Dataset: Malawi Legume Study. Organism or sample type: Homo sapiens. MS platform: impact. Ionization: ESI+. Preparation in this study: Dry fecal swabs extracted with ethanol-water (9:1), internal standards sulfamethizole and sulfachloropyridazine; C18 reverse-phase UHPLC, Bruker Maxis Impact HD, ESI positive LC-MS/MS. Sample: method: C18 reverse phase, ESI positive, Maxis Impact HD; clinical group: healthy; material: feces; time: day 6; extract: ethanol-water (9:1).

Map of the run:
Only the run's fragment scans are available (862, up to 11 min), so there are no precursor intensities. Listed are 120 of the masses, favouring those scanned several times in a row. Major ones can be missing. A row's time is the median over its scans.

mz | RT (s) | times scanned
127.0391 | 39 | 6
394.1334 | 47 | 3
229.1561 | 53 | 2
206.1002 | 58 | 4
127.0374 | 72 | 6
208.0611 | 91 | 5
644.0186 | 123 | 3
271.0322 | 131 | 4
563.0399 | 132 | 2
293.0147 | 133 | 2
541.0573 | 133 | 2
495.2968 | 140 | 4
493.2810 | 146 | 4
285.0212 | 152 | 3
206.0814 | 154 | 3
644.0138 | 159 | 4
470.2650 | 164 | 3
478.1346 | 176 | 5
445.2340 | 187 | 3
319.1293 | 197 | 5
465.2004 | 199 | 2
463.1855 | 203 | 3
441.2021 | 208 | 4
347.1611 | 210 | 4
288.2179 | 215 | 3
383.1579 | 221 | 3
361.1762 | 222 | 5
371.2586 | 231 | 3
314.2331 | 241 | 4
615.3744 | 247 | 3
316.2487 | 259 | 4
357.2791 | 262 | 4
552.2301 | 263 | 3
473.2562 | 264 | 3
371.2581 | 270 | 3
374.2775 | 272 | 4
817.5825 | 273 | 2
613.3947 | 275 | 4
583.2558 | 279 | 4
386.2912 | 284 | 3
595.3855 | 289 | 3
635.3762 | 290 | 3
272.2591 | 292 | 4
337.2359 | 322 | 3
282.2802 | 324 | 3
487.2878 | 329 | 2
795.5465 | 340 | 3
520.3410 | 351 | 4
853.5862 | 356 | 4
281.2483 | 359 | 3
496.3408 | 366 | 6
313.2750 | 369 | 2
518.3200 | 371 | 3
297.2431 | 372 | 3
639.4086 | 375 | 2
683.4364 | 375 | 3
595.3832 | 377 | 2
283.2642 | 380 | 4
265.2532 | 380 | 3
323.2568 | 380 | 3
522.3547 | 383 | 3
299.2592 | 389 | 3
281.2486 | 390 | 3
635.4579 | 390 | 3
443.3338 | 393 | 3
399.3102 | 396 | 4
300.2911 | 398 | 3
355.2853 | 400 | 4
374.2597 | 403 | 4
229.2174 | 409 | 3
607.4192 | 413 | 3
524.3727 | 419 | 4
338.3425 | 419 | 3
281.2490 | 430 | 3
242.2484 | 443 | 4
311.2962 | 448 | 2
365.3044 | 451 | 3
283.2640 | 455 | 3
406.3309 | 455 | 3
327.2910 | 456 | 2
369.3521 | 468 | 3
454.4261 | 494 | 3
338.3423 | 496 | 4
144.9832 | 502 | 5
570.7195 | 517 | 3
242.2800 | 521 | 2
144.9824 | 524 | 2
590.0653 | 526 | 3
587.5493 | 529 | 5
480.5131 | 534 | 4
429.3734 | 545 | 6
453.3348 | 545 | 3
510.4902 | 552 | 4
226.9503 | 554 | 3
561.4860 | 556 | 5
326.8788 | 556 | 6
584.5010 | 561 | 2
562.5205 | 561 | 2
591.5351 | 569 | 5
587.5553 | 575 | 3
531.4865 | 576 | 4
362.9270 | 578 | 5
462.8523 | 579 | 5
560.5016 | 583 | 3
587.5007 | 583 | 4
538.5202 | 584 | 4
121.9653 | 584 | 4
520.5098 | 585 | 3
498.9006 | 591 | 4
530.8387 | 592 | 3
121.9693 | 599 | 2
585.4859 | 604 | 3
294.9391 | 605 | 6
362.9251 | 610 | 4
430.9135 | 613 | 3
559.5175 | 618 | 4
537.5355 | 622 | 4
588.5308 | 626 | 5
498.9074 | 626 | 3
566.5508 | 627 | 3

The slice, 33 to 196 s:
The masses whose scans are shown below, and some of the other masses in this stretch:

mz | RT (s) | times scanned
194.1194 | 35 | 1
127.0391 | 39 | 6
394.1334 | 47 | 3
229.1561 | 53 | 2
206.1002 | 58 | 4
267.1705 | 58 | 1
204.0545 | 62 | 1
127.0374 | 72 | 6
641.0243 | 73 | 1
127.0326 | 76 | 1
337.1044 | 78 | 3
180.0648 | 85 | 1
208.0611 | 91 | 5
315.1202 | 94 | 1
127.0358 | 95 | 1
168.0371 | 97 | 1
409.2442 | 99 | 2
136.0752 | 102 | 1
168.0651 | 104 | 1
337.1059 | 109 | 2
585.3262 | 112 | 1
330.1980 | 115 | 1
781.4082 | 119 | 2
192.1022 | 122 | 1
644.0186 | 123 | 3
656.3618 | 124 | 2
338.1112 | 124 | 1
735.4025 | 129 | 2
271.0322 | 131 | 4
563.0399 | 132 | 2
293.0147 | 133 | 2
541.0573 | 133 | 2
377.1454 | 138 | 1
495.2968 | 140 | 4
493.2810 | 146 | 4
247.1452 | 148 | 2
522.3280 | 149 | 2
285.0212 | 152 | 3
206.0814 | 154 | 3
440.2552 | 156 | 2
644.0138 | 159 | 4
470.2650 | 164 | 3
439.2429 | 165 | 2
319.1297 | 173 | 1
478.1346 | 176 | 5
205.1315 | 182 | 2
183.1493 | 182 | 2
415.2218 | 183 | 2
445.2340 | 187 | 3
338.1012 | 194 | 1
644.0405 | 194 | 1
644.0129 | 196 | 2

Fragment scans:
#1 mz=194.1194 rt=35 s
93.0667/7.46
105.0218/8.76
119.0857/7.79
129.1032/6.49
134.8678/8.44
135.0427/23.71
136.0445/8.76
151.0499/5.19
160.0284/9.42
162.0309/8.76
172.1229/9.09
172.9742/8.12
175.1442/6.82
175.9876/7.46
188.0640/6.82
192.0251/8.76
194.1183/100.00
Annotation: Composition C11H16NO2+; not identified further. This scan alone may not settle the call.

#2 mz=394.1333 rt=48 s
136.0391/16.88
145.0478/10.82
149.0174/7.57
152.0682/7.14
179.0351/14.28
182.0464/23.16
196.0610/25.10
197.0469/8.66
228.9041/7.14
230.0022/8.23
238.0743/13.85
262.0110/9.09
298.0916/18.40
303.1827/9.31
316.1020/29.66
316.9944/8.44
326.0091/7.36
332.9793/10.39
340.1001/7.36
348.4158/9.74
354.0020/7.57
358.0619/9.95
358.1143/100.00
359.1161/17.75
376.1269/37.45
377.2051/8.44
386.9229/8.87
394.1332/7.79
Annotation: Ion formula probably C15H24NO11+. This scan alone may not settle the call. (p = 0.74).
Assigned peaks: 136.0391 C7H6NO2+; 179.0351 C9H7O4+; 196.0610 C9H10NO4+; 298.0916 C13H16NO7+; 316.1020 C13H18NO8+ loss of C2H6O3; 358.1143 C15H20NO9+ loss of 2 H2O; 376.1269 C15H22NO10+ loss of H2O; 394.1332 C15H24NO11+ precursor
Ranked candidates for C15H23NO11 [M+H]+: CC(=O)NC(C(O)CC(=O)C(=O)O)C(O)C(O)C(COC(C)=O)OC(C)=O: 0.12; CC(=O)NC1C(O)CC(O)(C(=O)O)OC1C(O)C(COC(C)=O)OC(C)=O: 0.10; CC(=O)NC1C(O)CC(O)(C(=O)O)OC1C(OC(C)=O)C(O)COC(C)=O: 0.06; other: 0.72

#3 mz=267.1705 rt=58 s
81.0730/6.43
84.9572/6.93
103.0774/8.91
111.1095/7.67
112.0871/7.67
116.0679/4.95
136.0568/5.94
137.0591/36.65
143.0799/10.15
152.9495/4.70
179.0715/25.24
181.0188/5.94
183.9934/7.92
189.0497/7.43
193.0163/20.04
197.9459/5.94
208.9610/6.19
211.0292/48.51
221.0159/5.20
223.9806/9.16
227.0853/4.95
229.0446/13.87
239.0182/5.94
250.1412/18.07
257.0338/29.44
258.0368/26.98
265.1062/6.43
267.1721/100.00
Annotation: Ion formula probably C14H23N2O3+.

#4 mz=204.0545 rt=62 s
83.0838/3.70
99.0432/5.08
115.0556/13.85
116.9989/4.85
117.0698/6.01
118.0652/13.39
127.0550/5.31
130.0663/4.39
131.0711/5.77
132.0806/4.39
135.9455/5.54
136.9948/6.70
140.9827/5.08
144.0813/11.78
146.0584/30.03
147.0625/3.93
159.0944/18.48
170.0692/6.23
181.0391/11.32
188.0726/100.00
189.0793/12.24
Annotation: Low-mass fragments fit 127.0550 C10H7+.

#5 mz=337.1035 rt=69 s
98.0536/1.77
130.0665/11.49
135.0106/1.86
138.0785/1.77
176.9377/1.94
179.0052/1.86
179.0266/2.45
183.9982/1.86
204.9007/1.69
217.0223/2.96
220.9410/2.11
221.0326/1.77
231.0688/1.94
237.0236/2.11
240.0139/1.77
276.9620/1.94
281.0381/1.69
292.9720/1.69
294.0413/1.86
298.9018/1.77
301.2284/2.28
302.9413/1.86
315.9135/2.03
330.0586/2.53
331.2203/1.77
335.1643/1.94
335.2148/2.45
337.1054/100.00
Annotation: Ion formula probably C18H18NaO5+. Another ion of the same compound would help confirm this.

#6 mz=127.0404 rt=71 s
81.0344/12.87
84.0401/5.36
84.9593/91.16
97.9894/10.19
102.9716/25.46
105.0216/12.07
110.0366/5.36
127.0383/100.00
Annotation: Reads as inorganic or metal-containing ion. (p = 0.80)

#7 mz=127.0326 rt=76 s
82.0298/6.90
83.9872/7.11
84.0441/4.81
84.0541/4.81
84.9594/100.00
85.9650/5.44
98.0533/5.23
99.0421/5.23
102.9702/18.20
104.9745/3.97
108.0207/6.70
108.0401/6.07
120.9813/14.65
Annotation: Reads as inorganic or metal-containing ion. (p = 0.80)

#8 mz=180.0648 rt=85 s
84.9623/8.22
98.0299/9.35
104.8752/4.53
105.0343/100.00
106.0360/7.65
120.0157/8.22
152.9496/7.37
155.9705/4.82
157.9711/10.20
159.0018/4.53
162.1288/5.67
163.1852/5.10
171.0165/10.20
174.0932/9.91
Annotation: Composition C9H10NO3+; not identified further. This scan alone may not settle the call. (p = 0.97).
Assigned peaks: 105.0343 C7H5O+ loss of C2H5NO2

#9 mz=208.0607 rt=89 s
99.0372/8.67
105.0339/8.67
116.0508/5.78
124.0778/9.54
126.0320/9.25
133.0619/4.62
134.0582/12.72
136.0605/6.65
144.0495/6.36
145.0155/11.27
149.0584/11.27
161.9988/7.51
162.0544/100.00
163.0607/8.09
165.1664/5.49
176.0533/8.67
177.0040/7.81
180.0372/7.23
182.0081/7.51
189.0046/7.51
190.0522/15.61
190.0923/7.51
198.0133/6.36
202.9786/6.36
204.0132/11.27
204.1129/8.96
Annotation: Ion C10H10NO4+, likely [M+H]+ of C10H9NO4; structure open. (p = 0.76).
Assigned peaks: 105.0339 C7H5O+; 162.0544 C9H8NO2+ loss of CH2O2

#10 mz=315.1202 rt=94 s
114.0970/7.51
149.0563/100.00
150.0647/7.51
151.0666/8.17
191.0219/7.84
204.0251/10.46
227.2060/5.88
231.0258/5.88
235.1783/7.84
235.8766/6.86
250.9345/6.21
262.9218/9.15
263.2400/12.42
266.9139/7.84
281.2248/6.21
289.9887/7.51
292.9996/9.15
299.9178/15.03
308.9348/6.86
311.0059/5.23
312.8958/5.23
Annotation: Ion formula probably C18H19O5+. This scan alone may not settle the call. Some main peaks are unassigned, so the spectrum may be mixed.

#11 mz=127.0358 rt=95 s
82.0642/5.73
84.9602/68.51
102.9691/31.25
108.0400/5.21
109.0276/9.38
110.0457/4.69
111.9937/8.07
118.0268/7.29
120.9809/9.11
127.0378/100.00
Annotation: Reads as inorganic or metal-containing ion. (p = 0.80)

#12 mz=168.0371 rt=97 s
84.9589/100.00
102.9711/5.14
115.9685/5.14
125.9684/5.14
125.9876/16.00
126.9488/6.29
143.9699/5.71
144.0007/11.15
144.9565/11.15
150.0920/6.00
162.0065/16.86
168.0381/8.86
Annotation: Reads as inorganic or metal-containing ion. This scan alone may not settle the call. (p = 0.77)

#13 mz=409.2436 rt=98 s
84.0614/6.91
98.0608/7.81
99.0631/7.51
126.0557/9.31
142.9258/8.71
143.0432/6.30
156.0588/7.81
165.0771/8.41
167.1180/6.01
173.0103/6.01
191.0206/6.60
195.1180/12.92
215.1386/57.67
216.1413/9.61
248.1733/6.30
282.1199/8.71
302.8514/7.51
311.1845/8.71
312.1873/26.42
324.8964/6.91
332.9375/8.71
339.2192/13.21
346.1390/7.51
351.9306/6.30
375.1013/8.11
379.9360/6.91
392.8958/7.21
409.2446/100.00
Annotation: Composition C20H33N4O5+; not identified further. This scan alone may not settle the call.

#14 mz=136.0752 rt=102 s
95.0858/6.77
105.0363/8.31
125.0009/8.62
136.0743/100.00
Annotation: Ion formula probably C8H10NO+. This scan alone may not settle the call.

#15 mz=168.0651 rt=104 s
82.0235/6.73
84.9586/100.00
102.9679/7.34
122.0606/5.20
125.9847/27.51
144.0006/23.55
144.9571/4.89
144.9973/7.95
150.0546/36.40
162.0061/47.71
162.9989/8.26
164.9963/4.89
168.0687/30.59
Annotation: Ion formula probably C8H10NO3+. Another ion of the same compound would help confirm this. Some main peaks are unassigned, so the spectrum may be mixed.

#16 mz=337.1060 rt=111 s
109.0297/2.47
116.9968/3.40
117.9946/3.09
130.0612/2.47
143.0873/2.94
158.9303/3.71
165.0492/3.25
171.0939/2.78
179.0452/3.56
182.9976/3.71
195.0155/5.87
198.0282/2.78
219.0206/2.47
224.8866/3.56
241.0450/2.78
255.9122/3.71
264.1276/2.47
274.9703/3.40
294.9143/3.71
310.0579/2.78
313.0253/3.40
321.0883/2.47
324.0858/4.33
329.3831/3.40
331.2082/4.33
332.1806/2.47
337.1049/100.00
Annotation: Ion formula probably C18H18NaO5+. Another ion of the same compound would help confirm this.

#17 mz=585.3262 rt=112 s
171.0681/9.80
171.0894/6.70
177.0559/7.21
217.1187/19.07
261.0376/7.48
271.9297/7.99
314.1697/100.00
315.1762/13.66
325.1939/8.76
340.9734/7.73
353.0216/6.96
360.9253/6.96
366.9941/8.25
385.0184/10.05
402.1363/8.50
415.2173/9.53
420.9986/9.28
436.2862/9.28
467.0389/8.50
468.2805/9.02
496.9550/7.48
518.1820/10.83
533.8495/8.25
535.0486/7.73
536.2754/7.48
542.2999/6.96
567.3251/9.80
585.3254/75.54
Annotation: Ion C26H45N6O9+, likely [M+H]+ of C26H44N6O9; structure open. (p = 0.90). Likely class: Polypeptides. This scan alone may not settle the call.
Assigned peaks: 177.0559 C10H9O3+; 468.2805 C22H38N5O6+; 536.2754 C25H38N5O8+; 585.3254 C26H45N6O9+ precursor
Ranked candidates for C26H44N6O9 [M+H]+: CC(N)C(=O)NC(C(=O)NC(C(=O)N1CCCC1C(=O)N1CCCC1C(=O)NC(C(=O)O)C(C)O)C(C)O)C(C)C (in silico): 0.12; other: 0.88

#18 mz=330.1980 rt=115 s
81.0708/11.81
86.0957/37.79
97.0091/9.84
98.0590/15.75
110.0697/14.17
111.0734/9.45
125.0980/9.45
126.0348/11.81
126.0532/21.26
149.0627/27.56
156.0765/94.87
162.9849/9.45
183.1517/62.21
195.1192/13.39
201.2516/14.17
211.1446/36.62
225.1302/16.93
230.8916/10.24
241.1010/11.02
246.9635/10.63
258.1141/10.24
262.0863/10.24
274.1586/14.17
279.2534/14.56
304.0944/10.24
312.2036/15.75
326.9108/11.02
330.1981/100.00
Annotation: Low-mass fragments fit 86.0957 C5H12N+, 81.0708 C6H9+.

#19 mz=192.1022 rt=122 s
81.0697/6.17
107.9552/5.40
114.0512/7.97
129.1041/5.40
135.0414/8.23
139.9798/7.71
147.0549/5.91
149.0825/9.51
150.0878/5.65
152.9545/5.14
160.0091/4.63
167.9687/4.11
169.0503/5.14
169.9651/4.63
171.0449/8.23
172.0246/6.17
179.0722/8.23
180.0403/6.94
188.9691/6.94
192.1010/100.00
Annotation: Ion formula probably C11H14NO2+.

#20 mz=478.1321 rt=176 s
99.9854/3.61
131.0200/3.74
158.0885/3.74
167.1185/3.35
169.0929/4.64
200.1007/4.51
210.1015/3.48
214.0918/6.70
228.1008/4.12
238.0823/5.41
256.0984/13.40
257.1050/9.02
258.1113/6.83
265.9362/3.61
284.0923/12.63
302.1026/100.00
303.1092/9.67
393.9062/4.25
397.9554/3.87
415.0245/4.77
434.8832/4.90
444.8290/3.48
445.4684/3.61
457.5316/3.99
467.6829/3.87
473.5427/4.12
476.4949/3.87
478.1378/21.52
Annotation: Composition C22H24NO11+; not identified further. This scan alone may not settle the call. (p = 0.92).
Assigned peaks: 214.0918 C6H16NO7+; 228.1008 C14H14NO2+; 256.0984 C15H14NO3+; 258.1113 C15H16NO3+; 284.0923 C16H14NO4+; 302.1026 C16H16NO5+; 303.1092 C13H19O8+; 478.1378 C22H24NO11+ precursor

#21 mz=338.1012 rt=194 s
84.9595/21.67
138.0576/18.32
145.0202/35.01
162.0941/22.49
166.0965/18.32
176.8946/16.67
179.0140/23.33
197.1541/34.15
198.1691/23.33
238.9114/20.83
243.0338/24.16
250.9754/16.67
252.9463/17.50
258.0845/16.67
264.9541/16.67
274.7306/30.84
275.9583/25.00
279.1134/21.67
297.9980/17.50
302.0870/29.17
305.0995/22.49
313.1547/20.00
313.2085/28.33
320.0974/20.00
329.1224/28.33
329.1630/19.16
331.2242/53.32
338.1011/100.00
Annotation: Ion formula probably C17H17NNaO5+. Another ion of the same compound would help confirm this.

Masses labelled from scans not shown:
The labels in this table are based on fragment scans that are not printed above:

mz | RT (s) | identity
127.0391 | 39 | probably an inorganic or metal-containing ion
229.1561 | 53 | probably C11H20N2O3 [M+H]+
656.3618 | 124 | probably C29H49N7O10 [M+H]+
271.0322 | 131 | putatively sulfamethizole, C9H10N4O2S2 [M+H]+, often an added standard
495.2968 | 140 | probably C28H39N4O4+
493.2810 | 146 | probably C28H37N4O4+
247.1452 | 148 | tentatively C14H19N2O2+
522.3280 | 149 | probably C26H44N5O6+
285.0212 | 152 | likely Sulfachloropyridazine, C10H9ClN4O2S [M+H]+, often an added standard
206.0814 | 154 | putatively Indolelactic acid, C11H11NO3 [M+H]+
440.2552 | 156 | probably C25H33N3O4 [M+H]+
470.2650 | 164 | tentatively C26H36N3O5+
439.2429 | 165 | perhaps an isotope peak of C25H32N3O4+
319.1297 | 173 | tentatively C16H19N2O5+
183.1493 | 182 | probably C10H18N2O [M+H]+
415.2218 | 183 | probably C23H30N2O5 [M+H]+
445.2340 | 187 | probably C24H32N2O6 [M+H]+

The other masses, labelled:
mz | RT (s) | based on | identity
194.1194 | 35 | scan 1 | probably C11H16NO2+
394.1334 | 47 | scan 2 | tentatively C15H24NO11+
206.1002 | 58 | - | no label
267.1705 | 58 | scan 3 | tentatively C14H23N2O3+
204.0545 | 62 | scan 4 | no label
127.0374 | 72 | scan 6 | probably an inorganic or metal-containing ion
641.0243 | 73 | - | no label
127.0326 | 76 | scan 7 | probably an inorganic or metal-containing ion
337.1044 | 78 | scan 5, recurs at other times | tentatively C18H18NaO5+ (perhaps background, or a peak's tail)
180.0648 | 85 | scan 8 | probably C9H10NO3+
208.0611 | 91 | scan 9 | probably C10H9NO4 [M+H]+
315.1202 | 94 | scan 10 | tentatively C18H19O5+ (the spectrum may be mixed)
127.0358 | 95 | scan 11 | probably an inorganic or metal-containing ion
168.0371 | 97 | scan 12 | probably an inorganic or metal-containing ion
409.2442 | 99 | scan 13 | probably C20H33N4O5+
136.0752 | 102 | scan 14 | tentatively C8H10NO+
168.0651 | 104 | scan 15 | tentatively C8H10NO3+ (the spectrum may be mixed)
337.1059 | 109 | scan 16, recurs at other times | tentatively C18H18NaO5+ (perhaps background, or a peak's tail)
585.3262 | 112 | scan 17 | probably C26H44N6O9 [M+H]+
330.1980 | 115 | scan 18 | no label
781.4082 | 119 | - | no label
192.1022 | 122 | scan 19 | tentatively C11H14NO2+
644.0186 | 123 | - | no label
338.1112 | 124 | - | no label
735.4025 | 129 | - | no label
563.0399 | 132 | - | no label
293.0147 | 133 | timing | probably [M+Na]+ of the molecule that gives 271.0322 (putatively sulfamethizole), often an added standard
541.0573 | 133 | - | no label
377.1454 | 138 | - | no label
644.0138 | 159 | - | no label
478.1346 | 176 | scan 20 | probably C22H24NO11+
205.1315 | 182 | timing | probably [M+Na]+ of the molecule that gives 183.1493 (C10H18N2O)
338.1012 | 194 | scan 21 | tentatively C17H17NNaO5+
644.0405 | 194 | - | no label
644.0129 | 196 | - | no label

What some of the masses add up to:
- At 131 s, 2 masses probably come from one molecule, putatively sulfamethizole (C9H10N4O2S2), often an added standard: 271.0322 [M+H]+ and 293.0147 [M+Na]+.
- At 182 s, 2 masses probably come from one molecule, C10H18N2O: 183.1493 [M+H]+ and 205.1315 [M+Na]+.